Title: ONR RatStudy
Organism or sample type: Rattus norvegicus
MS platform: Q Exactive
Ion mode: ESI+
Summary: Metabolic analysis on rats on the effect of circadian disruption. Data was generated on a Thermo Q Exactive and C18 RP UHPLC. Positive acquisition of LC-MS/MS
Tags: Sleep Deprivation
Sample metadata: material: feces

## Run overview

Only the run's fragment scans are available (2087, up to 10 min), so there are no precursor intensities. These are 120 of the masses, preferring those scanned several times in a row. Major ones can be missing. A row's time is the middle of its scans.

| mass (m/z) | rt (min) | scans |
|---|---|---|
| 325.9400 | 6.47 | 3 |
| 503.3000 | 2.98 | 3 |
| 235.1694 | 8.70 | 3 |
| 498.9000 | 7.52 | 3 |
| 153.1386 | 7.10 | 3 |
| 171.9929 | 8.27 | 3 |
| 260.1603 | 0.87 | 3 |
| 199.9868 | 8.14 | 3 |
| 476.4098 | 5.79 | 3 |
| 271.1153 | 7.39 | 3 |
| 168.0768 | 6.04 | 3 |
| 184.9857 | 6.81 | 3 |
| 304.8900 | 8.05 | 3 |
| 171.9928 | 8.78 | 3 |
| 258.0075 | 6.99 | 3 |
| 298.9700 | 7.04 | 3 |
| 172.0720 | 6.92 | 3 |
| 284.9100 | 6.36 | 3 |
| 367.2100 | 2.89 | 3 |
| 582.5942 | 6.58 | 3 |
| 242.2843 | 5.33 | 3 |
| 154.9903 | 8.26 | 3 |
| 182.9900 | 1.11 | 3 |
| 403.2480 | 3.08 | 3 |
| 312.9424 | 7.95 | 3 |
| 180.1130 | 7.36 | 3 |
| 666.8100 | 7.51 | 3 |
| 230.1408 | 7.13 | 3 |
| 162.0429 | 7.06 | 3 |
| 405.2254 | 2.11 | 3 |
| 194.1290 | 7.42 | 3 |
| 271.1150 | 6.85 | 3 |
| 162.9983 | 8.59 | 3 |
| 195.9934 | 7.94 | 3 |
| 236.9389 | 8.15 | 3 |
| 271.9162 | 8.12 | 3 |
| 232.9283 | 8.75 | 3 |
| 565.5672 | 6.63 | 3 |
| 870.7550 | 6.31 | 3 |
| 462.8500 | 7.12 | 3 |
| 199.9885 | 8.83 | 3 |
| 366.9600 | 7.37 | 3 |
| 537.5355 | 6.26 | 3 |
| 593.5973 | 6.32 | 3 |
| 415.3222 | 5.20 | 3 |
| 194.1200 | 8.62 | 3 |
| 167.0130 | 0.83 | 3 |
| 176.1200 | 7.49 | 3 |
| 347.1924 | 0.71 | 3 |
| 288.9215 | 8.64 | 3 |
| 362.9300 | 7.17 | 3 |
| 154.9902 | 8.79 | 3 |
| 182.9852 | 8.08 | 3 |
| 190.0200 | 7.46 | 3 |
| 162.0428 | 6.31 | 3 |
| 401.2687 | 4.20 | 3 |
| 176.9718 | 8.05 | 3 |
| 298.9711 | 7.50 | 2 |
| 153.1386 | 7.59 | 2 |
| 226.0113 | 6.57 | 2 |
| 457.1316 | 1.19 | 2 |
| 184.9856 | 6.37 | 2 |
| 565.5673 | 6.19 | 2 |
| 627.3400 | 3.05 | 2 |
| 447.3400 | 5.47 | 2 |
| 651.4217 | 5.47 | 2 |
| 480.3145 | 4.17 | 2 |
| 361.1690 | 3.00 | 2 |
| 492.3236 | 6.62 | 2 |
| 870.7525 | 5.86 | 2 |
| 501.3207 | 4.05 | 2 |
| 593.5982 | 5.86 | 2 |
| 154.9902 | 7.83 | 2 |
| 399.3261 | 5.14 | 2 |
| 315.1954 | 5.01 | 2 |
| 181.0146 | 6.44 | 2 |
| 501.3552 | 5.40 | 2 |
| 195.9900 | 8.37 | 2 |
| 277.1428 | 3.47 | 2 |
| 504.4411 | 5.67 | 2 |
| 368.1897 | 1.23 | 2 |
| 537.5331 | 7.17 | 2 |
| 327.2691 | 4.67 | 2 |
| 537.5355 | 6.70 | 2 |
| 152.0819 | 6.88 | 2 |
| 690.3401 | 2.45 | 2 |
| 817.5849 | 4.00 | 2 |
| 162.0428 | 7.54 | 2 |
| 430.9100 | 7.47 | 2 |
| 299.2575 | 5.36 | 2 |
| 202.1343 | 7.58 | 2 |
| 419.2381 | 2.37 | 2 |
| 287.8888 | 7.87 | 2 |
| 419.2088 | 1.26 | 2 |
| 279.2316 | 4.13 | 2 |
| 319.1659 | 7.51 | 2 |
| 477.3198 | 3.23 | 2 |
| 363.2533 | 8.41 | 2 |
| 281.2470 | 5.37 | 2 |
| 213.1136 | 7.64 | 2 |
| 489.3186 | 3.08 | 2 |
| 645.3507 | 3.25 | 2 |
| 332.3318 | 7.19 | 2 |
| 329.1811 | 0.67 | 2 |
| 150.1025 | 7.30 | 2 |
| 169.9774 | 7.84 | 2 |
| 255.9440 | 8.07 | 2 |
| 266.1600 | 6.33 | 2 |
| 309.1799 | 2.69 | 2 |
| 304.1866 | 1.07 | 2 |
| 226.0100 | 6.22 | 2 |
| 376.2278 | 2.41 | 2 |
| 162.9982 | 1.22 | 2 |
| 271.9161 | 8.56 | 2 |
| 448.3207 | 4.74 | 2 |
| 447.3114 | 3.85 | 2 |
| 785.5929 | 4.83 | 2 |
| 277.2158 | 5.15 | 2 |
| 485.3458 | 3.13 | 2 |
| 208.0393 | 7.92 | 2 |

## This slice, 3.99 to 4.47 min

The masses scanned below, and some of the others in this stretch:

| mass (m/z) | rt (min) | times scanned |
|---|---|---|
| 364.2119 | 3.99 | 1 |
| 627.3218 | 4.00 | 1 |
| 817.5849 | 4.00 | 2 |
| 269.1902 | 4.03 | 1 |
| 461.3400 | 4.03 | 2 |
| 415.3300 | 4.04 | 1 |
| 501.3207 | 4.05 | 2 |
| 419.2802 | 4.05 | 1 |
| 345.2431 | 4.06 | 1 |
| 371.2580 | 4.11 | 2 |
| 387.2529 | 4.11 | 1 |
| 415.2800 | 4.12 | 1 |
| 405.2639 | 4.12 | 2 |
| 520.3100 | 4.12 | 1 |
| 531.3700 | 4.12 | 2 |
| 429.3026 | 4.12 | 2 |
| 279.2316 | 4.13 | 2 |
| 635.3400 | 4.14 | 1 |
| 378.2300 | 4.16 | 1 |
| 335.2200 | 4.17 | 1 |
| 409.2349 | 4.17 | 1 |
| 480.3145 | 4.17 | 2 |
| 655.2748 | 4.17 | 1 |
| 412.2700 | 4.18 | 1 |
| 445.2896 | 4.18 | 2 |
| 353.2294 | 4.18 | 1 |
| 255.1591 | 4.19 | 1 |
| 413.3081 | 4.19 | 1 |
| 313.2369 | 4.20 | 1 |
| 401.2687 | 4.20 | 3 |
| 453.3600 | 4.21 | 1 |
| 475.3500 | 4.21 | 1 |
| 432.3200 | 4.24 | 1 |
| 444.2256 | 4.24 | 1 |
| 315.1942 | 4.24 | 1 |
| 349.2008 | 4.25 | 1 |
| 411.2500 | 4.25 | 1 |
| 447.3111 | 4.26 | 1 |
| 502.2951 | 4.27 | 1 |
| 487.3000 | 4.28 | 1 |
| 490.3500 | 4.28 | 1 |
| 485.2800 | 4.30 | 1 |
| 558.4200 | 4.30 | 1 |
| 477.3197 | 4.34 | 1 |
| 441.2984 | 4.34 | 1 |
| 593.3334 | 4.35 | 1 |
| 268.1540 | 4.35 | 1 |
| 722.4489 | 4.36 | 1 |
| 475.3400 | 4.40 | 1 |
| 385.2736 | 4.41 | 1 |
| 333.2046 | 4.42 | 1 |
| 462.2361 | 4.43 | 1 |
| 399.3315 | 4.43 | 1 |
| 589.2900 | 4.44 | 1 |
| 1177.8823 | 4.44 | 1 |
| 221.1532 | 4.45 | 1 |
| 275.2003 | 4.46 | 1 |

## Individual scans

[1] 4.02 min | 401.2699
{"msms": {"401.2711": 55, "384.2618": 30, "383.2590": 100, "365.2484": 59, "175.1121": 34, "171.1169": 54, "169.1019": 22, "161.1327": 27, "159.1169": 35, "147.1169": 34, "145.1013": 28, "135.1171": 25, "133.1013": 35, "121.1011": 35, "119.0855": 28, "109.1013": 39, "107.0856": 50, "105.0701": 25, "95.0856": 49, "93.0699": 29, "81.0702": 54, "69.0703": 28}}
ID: Level 3: related to the [M+H-H2O]+ ion of 9-acetyl-17-hydroxy-10,14-dimethyl-20-oxahexacyclo[11.9.0.0<2,10>.0<4,9>.0<14, 19>.0<19,21>]docosane, CC(=O)C12CCCCC1CC1C3CC4OC45CC(O)CCC5(C)C3CCC12C, with +O2 (+31.9898 Da). (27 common, 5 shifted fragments) Ion formula C25H37O4+. Treat the relationship as a lead only.
Assigned peaks: 81.0702 C6H9+; 93.0699 C7H9+; 95.0856 C7H11+; 105.0701 C8H9+; 107.0856 C8H11+; 109.1013 C8H13+; 119.0855 C9H11+; 121.1011 C9H13+; 133.1013 C10H13+; 135.1171 C10H15+; 145.1013 C11H13+; 147.1169 C11H15+; 159.1169 C12H15+; 161.1327 C12H17+; 169.1019 C13H13+; 171.1169 C13H15+; 365.2484 C25H33O2+; 383.2590 C25H35O3+; 401.2711 C25H37O4+ precursor

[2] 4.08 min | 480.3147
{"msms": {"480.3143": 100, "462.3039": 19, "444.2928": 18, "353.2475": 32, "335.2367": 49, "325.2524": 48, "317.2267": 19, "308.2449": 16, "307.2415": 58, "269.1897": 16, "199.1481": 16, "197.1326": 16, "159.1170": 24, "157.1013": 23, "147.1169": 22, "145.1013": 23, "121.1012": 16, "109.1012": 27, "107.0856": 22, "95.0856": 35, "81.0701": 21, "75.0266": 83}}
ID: C27H46NO4S+; most likely C27H45NO4S as [M+H]+. No structure assigned. Estimated probability 0.96. Likely class: Steroids and steroid derivatives.
Chance of each structure for C27H45NO4S [M+H]+: CSCCNC(=O)C=CC(C)C1CCC2C3C(O)C(O)C4CC(O)CCC4(C)C3CCC12C (in silico), p=0.11; CSCCNC(=O)CC=C(C)C1CCC2C3C(O)CC4CC(O)CCC4(C)C3CC(O)C12C (in silico), p=0.04; not listed, p=0.85
Assigned peaks: 75.0266 C3H7S+; 81.0701 C6H9+; 95.0856 C7H11+; 107.0856 C8H11+; 109.1012 C8H13+; 121.1012 C9H13+; 145.1013 C11H13+; 147.1169 C11H15+; 157.1013 C12H13+; 159.1170 C12H15+; 197.1326 C15H17+; 199.1481 C15H19+; 269.1897 C19H25O+; 317.2267 C24H29+; 325.2524 C23H33O+; 335.2367 C24H31O+; 353.2475 C24H33O2+; 444.2928 C27H42NO2S+; 462.3039 C27H44NO3S+; 480.3143 C27H46NO4S+ precursor

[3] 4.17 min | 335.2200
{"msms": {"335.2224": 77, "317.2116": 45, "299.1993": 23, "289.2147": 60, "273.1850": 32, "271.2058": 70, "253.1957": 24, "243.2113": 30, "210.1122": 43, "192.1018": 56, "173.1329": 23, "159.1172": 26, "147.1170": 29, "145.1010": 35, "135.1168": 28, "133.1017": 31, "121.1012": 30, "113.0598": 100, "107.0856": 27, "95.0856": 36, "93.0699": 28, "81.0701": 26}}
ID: Neutral losses: 2 H2O to 299.1993, CH2O2 to 289.2147, CH2O2 + H2O to 271.2058. Ranked ion formulas (unconfirmed): C20H31O4+, score 0.83. If C20H31O4+: assigned product ions: 317.2116 C20H29O3+, 299.1993 C20H27O2+, 289.2147 C19H29O2+, 273.1850 C18H25O2+, 271.2058 C19H27O+, 253.1957 C19H25+, 243.2113 C18H27+, 173.1329 C13H17+, 159.1172 C12H15+, 147.1170 C11H15+, 145.1010 C11H13+, 135.1168 C10H15+, 133.1017 C10H13+, 121.1012 C9H13+, 113.0598 C6H9O2+, 107.0856 C8H11+, 95.0856 C7H11+, 93.0699 C7H9+, 81.0701 C6H9+. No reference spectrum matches. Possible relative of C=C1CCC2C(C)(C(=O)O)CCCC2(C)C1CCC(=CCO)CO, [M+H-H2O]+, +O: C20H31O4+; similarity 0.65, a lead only.

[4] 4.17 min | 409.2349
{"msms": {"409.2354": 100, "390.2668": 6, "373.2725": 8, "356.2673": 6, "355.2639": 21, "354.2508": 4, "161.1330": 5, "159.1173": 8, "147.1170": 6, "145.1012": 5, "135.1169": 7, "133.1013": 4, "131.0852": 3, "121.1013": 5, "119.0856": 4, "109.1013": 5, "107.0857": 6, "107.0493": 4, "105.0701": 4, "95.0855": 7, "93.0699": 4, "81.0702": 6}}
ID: Ion formula probably C24H34NaO4+. Estimated probability 0.60.
Assigned peaks: 81.0702 C6H9+; 93.0699 C7H9+; 95.0855 C7H11+; 105.0701 C8H9+; 107.0493 C7H7O+; 107.0857 C8H11+; 109.1013 C8H13+; 119.0856 C9H11+; 121.1013 C9H13+; 131.0852 C10H11+; 133.1013 C10H13+; 135.1169 C10H15+; 145.1012 C11H13+; 147.1170 C11H15+; 159.1173 C12H15+; 161.1330 C12H17+; 409.2354 C24H34NaO4+ precursor

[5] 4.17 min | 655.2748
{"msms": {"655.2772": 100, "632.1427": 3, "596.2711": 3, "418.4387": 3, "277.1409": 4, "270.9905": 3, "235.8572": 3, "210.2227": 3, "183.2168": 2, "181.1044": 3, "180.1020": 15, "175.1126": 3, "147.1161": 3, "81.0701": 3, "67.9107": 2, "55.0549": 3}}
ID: Fragments with one fitting formula: 81.0701 C6H9+, 55.0549 C4H7+. No formula scored well. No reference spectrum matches.

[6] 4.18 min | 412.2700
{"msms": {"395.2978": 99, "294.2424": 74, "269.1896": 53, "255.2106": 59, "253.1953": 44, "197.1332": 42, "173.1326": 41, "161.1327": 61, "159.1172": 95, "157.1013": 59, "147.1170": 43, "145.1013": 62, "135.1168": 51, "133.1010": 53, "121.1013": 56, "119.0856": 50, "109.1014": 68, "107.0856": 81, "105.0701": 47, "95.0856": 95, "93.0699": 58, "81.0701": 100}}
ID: Ion formula probably C22H38NO6+. Estimated probability 0.55.
Assigned peaks: 81.0701 C6H9+; 93.0699 C7H9+; 95.0856 C7H11+; 105.0701 C8H9+; 107.0856 C8H11+; 109.1014 C8H13+; 119.0856 C9H11+; 121.1013 C9H13+; 133.1010 C10H13+; 135.1168 C10H15+; 145.1013 C11H13+; 147.1170 C11H15+; 157.1013 C12H13+; 159.1172 C12H15+; 161.1327 C12H17+; 173.1326 C13H17+; 197.1332 C15H17+; 253.1953 C19H25+; 255.2106 C19H27+; 269.1896 C19H25O+; 294.2424 C18H32NO2+

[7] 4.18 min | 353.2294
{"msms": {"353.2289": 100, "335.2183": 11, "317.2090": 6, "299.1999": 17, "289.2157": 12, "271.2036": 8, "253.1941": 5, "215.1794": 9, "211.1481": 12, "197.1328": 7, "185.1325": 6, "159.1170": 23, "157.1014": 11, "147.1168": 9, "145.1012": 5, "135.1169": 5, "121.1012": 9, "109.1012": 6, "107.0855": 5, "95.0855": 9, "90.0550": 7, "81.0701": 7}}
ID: Neutral losses: H2O to 335.2183, 2 H2O to 317.2090. Fragments with one fitting formula: 159.1170 C12H15+, 157.1014 C12H13+, 147.1168 C11H15+, 145.1012 C11H13+, 135.1169 C10H15+, 121.1012 C9H13+, 109.1012 C8H13+, 107.0855 C8H11+, 95.0855 C7H11+, 90.0550 C3H8NO2+, 81.0701 C6H9+. No formula scored well. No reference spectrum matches.

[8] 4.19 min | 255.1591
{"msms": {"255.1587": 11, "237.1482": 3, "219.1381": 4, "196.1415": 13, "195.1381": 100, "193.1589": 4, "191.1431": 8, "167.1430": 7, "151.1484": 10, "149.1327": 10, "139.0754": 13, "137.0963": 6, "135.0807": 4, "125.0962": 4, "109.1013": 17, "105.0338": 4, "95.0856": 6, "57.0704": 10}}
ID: C14H23O4+; most likely C14H22O4 as [M+H]+. No structure assigned. Estimated probability 0.89.
Assigned peaks: 57.0704 C4H9+; 95.0856 C7H11+; 109.1013 C8H13+; 137.0963 C9H13O+; 139.0754 C8H11O2+; 149.1327 C11H17+; 151.1484 C11H19+; 167.1430 C11H19O+; 191.1431 C13H19O+; 195.1381 C12H19O2+; 255.1587 C14H23O4+ precursor

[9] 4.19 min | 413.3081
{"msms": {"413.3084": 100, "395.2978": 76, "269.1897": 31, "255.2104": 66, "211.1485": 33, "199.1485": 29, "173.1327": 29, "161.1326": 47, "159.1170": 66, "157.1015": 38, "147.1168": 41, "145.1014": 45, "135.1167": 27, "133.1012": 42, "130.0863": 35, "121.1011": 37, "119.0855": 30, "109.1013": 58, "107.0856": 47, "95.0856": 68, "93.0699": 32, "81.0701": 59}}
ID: Ion formula probably C27H41O3+. A better scan would help confirm this. Estimated probability 0.74.
Assigned peaks: 81.0701 C6H9+; 93.0699 C7H9+; 95.0856 C7H11+; 107.0856 C8H11+; 109.1013 C8H13+; 119.0855 C9H11+; 121.1011 C9H13+; 133.1012 C10H13+; 135.1167 C10H15+; 145.1014 C11H13+; 147.1168 C11H15+; 157.1015 C12H13+; 159.1170 C12H15+; 161.1326 C12H17+; 173.1327 C13H17+; 199.1485 C15H19+; 211.1485 C16H19+; 255.2104 C19H27+; 269.1897 C19H25O+; 413.3084 C27H41O3+ precursor

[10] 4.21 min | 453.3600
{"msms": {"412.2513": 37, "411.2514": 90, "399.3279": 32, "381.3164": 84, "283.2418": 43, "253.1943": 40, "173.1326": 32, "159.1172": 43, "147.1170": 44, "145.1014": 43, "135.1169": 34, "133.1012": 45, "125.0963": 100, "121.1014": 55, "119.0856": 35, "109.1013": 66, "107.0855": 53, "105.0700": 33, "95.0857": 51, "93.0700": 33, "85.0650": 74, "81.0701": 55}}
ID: Tentatively 5beta-Bufol, CC(CCCC(C)(O)CO)C1CCC2C3C(O)CC4CC(O)CCC4(C)C3CC(O)C12C or a related isomer (C27H48O5, [M+H]+). Estimated probability 0.56. Likely class: Steroids and steroid derivatives.
Assigned peaks: 81.0701 C6H9+; 85.0650 C5H9O+; 93.0700 C7H9+; 95.0857 C7H11+; 105.0700 C8H9+; 107.0855 C8H11+; 109.1013 C8H13+; 119.0856 C9H11+; 121.1014 C9H13+; 125.0963 C8H13O+; 133.1012 C10H13+; 135.1169 C10H15+; 145.1014 C11H13+; 147.1170 C11H15+; 159.1172 C12H15+; 173.1326 C13H17+; 381.3164 C27H41O+; 399.3279 C27H43O2+

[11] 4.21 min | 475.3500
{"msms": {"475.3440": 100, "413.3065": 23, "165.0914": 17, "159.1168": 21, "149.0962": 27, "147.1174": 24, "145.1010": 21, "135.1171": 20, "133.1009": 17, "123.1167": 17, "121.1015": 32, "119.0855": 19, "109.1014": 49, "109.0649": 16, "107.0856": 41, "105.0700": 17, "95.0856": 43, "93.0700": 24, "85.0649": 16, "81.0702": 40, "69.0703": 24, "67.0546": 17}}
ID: Fragments with one fitting formula: 159.1168 C12H15+, 147.1174 C11H15+, 145.1010 C11H13+, 135.1171 C10H15+, 133.1009 C10H13+, 123.1167 C9H15+, 121.1015 C9H13+, 119.0855 C9H11+, 109.1014 C8H13+, 107.0856 C8H11+, 105.0700 C8H9+, 95.0856 C7H11+, 93.0700 C7H9+, 81.0702 C6H9+, 69.0703 C5H9+, 67.0546 C5H7+. Ranked ion formulas (unconfirmed): C28H47N2O4+, score 0.34; C23H47N4O6+, score 0.09. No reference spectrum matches.

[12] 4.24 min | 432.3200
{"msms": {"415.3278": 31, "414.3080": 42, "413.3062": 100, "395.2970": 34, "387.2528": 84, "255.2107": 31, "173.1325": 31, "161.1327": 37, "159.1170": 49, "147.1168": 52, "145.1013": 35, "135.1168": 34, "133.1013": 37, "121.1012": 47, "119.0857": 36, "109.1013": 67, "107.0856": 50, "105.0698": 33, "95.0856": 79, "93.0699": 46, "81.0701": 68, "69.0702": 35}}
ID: Ion formula probably C27H43O4+. What was isolated is the M+1 isotope of that ion. Estimated probability 0.88.

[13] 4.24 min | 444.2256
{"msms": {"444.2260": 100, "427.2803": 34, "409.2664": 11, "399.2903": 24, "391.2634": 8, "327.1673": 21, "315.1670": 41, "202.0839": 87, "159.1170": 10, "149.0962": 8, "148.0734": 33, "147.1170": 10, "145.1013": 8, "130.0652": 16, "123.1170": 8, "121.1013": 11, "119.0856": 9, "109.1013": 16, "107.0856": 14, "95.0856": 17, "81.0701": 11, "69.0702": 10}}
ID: Ion formula probably C25H31N3NaO3+. A better scan would help confirm this. Estimated probability 0.87.
Assigned peaks: 69.0702 C5H9+; 81.0701 C6H9+; 95.0856 C7H11+; 107.0856 C8H11+; 109.1013 C8H13+; 119.0856 C9H11+; 121.1013 C9H13+; 123.1170 C9H15+; 130.0652 C9H8N+; 145.1013 C11H13+; 147.1170 C11H15+; 148.0734 C7H11NNaO+; 149.0962 C10H13O+; 159.1170 C12H15+; 202.0839 C10H13NNaO2+; 315.1670 C16H24N2NaO3+; 327.1673 C17H24N2NaO3+; 444.2260 C25H31N3NaO3+ precursor

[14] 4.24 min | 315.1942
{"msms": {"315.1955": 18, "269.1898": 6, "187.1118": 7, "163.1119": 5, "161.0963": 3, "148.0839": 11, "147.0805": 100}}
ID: C20H27O3+; most likely C20H26O3 as [M+H]+. No structure assigned. Estimated probability 0.79.
Chance of each structure for C20H26O3 [M+H]+: CC(C)c1ccc2c(c1)C(=O)CC1C(C)(C(=O)O)CCCC21C, p=0.31; C=C(C)c1ccc2c(c1)CCC1C(C)(CCCC1(C)C(=O)O)O2, p=0.04; 12-Oxograndiflorenic acid, C=C1CC23CCC4C(C)(C(=O)O)CCCC4(C)C2=CC(=O)C1C3, p=0.03; not listed, p=0.62
Assigned peaks: 147.0805 C10H11O+; 163.1119 C11H15O+; 187.1118 C13H15O+; 269.1898 C19H25O+; 315.1955 C20H27O3+ precursor

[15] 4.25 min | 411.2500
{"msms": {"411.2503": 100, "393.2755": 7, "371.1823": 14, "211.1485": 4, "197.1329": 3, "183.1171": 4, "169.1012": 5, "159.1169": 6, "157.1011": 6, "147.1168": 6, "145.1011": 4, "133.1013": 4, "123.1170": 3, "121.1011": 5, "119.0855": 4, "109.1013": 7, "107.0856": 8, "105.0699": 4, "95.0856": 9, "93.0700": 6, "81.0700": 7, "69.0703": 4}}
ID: C24H36NaO4+; most likely C24H36O4 as [M+Na]+. No structure assigned. Estimated probability 0.77.
Assigned peaks: 69.0703 C5H9+; 81.0700 C6H9+; 93.0700 C7H9+; 95.0856 C7H11+; 105.0699 C8H9+; 107.0856 C8H11+; 109.1013 C8H13+; 119.0855 C9H11+; 121.1011 C9H13+; 123.1170 C9H15+; 133.1013 C10H13+; 145.1011 C11H13+; 147.1168 C11H15+; 157.1011 C12H13+; 159.1169 C12H15+; 169.1012 C13H13+; 183.1171 C14H15+; 197.1329 C15H17+; 211.1485 C16H19+; 411.2503 C24H36NaO4+ precursor

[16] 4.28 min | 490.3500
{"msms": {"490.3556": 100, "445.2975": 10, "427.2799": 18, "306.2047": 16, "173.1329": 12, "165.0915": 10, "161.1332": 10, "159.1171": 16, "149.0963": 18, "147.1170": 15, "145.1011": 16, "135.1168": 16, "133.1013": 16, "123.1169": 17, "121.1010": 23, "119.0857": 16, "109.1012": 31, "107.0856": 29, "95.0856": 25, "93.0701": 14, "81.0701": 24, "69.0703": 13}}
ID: The ion is C29H48NO5+. Estimated probability 1.00.
Assigned peaks: 69.0703 C5H9+; 81.0701 C6H9+; 93.0701 C7H9+; 95.0856 C7H11+; 107.0856 C8H11+; 109.1012 C8H13+; 119.0857 C9H11+; 121.1010 C9H13+; 123.1169 C9H15+; 133.1013 C10H13+; 135.1168 C10H15+; 145.1011 C11H13+; 147.1170 C11H15+; 149.0963 C10H13O+; 159.1171 C12H15+; 161.1332 C12H17+; 165.0915 C10H13O2+; 173.1329 C13H17+; 306.2047 C18H28NO3+; 445.2975 C27H41O5+; 490.3556 C29H48NO5+ precursor

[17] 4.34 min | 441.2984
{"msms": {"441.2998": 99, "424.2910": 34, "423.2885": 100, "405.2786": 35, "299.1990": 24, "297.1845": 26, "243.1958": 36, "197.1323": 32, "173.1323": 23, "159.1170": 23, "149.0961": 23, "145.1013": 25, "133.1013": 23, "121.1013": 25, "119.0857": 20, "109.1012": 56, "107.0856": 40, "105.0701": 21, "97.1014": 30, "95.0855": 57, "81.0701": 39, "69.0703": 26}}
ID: The ion is C28H41O4+. Estimated probability 0.96.
Assigned peaks: 69.0703 C5H9+; 81.0701 C6H9+; 95.0855 C7H11+; 97.1014 C7H13+; 105.0701 C8H9+; 107.0856 C8H11+; 109.1012 C8H13+; 119.0857 C9H11+; 121.1013 C9H13+; 133.1013 C10H13+; 145.1013 C11H13+; 149.0961 C10H13O+; 159.1170 C12H15+; 173.1323 C13H17+; 197.1323 C15H17+; 243.1958 C14H27O3+; 297.1845 C20H25O2+; 299.1990 C20H27O2+; 405.2786 C28H37O2+; 423.2885 C28H39O3+; 441.2998 C28H41O4+ precursor

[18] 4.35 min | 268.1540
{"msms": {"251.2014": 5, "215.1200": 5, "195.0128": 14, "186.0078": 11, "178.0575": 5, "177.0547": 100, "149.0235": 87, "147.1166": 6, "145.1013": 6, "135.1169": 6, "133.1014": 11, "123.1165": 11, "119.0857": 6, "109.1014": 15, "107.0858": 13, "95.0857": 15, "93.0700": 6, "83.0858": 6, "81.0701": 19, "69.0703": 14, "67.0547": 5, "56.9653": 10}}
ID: Ion formula probably C14H22NO4+. Some main peaks are unassigned, so the spectrum may be mixed.

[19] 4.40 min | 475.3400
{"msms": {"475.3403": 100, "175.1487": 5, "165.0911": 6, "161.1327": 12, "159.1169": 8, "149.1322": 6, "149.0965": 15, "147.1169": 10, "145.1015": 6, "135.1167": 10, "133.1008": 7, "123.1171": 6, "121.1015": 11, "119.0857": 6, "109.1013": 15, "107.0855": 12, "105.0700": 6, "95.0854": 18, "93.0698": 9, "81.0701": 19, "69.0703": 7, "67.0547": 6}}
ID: C27H48NaO5+; most likely C27H48O5 as [M+Na]+. No structure assigned. Estimated probability 0.92. Likely class: Steroids and steroid derivatives. This ion alone may not settle the call.
Assigned peaks: 67.0547 C5H7+; 69.0703 C5H9+; 81.0701 C6H9+; 93.0698 C7H9+; 95.0854 C7H11+; 105.0700 C8H9+; 107.0855 C8H11+; 109.1013 C8H13+; 119.0857 C9H11+; 121.1015 C9H13+; 123.1171 C9H15+; 133.1008 C10H13+; 135.1167 C10H15+; 145.1015 C11H13+; 147.1169 C11H15+; 149.0965 C10H13O+; 149.1322 C11H17+; 159.1169 C12H15+; 161.1327 C12H17+; 165.0911 C10H13O2+; 175.1487 C13H19+; 475.3403 C27H48NaO5+ precursor

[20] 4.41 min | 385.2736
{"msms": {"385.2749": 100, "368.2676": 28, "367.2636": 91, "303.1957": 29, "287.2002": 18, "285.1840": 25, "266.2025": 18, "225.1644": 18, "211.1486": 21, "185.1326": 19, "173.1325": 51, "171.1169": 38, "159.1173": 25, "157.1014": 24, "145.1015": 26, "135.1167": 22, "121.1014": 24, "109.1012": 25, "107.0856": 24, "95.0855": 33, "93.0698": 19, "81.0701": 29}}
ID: Level 3: related to the [M+H-2H2O]+ ion of Muricholic acid, CC(CCC(=O)O)C1CCC2C3C(O)C(O)C4CC(O)CCC4(C)C3CCC12C, with +C (+12.0000 Da). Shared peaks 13, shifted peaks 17. That gives C25H37O3+. Treat the relationship as a lead only.
Assigned peaks: 81.0701 C6H9+; 93.0698 C7H9+; 95.0855 C7H11+; 107.0856 C8H11+; 109.1012 C8H13+; 121.1014 C9H13+; 135.1167 C10H15+; 145.1015 C11H13+; 157.1014 C12H13+; 159.1173 C12H15+; 171.1169 C13H15+; 173.1325 C13H17+; 185.1326 C14H17+; 211.1486 C16H19+; 225.1644 C17H21+; 266.2025 C20H26+•; 367.2636 C25H35O2+; 385.2749 C25H37O3+ precursor

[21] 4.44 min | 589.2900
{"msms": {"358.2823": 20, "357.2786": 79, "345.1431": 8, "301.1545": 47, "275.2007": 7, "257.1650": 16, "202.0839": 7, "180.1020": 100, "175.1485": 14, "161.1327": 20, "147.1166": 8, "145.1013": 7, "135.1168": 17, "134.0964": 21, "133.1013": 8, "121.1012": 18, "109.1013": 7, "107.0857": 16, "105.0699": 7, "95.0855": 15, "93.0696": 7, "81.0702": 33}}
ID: Fragments with one fitting formula: 161.1327 C12H17+, 147.1166 C11H15+, 145.1013 C11H13+, 135.1168 C10H15+, 134.0964 C9H12N+, 133.1013 C10H13+, 121.1012 C9H13+, 109.1013 C8H13+, 107.0857 C8H11+, 105.0699 C8H9+, 95.0855 C7H11+, 93.0696 C7H9+, 81.0702 C6H9+. No formula scored well. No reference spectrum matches.

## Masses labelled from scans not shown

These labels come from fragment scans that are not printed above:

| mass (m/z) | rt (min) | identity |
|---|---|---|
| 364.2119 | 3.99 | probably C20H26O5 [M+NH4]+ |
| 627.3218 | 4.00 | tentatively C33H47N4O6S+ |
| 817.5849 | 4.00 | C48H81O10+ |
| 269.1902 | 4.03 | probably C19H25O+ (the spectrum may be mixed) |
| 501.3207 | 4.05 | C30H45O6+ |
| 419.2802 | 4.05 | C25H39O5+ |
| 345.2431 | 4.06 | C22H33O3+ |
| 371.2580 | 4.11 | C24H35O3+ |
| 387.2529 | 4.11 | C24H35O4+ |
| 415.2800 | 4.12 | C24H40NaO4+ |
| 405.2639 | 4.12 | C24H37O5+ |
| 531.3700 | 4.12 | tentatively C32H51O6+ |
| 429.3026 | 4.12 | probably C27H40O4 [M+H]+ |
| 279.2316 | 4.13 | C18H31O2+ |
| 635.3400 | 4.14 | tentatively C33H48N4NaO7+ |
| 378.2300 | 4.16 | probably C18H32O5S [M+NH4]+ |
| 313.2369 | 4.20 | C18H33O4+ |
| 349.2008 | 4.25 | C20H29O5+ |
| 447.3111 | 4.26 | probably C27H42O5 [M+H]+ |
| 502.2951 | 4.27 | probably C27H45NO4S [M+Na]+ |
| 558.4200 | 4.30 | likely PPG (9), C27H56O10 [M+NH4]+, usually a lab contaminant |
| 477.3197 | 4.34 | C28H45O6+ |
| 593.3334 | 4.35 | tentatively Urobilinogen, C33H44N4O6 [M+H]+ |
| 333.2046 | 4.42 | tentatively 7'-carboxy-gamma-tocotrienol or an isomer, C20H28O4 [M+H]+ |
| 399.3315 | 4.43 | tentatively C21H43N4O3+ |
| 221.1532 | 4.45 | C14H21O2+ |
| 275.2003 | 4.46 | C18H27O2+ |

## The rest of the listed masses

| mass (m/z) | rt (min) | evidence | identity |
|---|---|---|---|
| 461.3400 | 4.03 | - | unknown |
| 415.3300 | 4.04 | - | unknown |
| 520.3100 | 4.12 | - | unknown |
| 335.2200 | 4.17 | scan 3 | unknown |
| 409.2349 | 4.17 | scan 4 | tentatively C24H34NaO4+ |
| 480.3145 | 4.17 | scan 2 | probably C27H45NO4S [M+H]+ |
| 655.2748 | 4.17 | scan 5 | unknown |
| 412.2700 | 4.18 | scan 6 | tentatively C22H38NO6+ |
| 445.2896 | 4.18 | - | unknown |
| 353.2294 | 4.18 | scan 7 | unknown |
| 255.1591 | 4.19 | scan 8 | probably C14H22O4 [M+H]+ |
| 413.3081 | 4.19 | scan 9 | tentatively C27H41O3+ |
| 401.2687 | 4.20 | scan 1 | C25H37O4+ |
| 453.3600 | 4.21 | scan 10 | tentatively 5beta-Bufol or an isomer, C27H48O5 [M+H]+ |
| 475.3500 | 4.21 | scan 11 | unknown |
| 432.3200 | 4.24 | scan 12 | perhaps an isotope peak of C27H43O4+ |
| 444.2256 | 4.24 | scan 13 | tentatively C25H31N3NaO3+ |
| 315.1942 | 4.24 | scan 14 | probably C20H26O3 [M+H]+ |
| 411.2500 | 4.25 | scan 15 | probably C24H36O4 [M+Na]+ |
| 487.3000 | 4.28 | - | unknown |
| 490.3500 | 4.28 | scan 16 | C29H48NO5+ |
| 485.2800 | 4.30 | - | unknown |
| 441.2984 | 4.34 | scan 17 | C28H41O4+ |
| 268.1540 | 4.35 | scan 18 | tentatively C14H22NO4+ (the spectrum may be mixed) |
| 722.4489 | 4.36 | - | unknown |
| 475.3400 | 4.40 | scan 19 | probably C27H48O5 [M+Na]+ |
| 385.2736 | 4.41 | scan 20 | C25H37O3+ |
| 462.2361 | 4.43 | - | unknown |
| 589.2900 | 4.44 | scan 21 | unknown |
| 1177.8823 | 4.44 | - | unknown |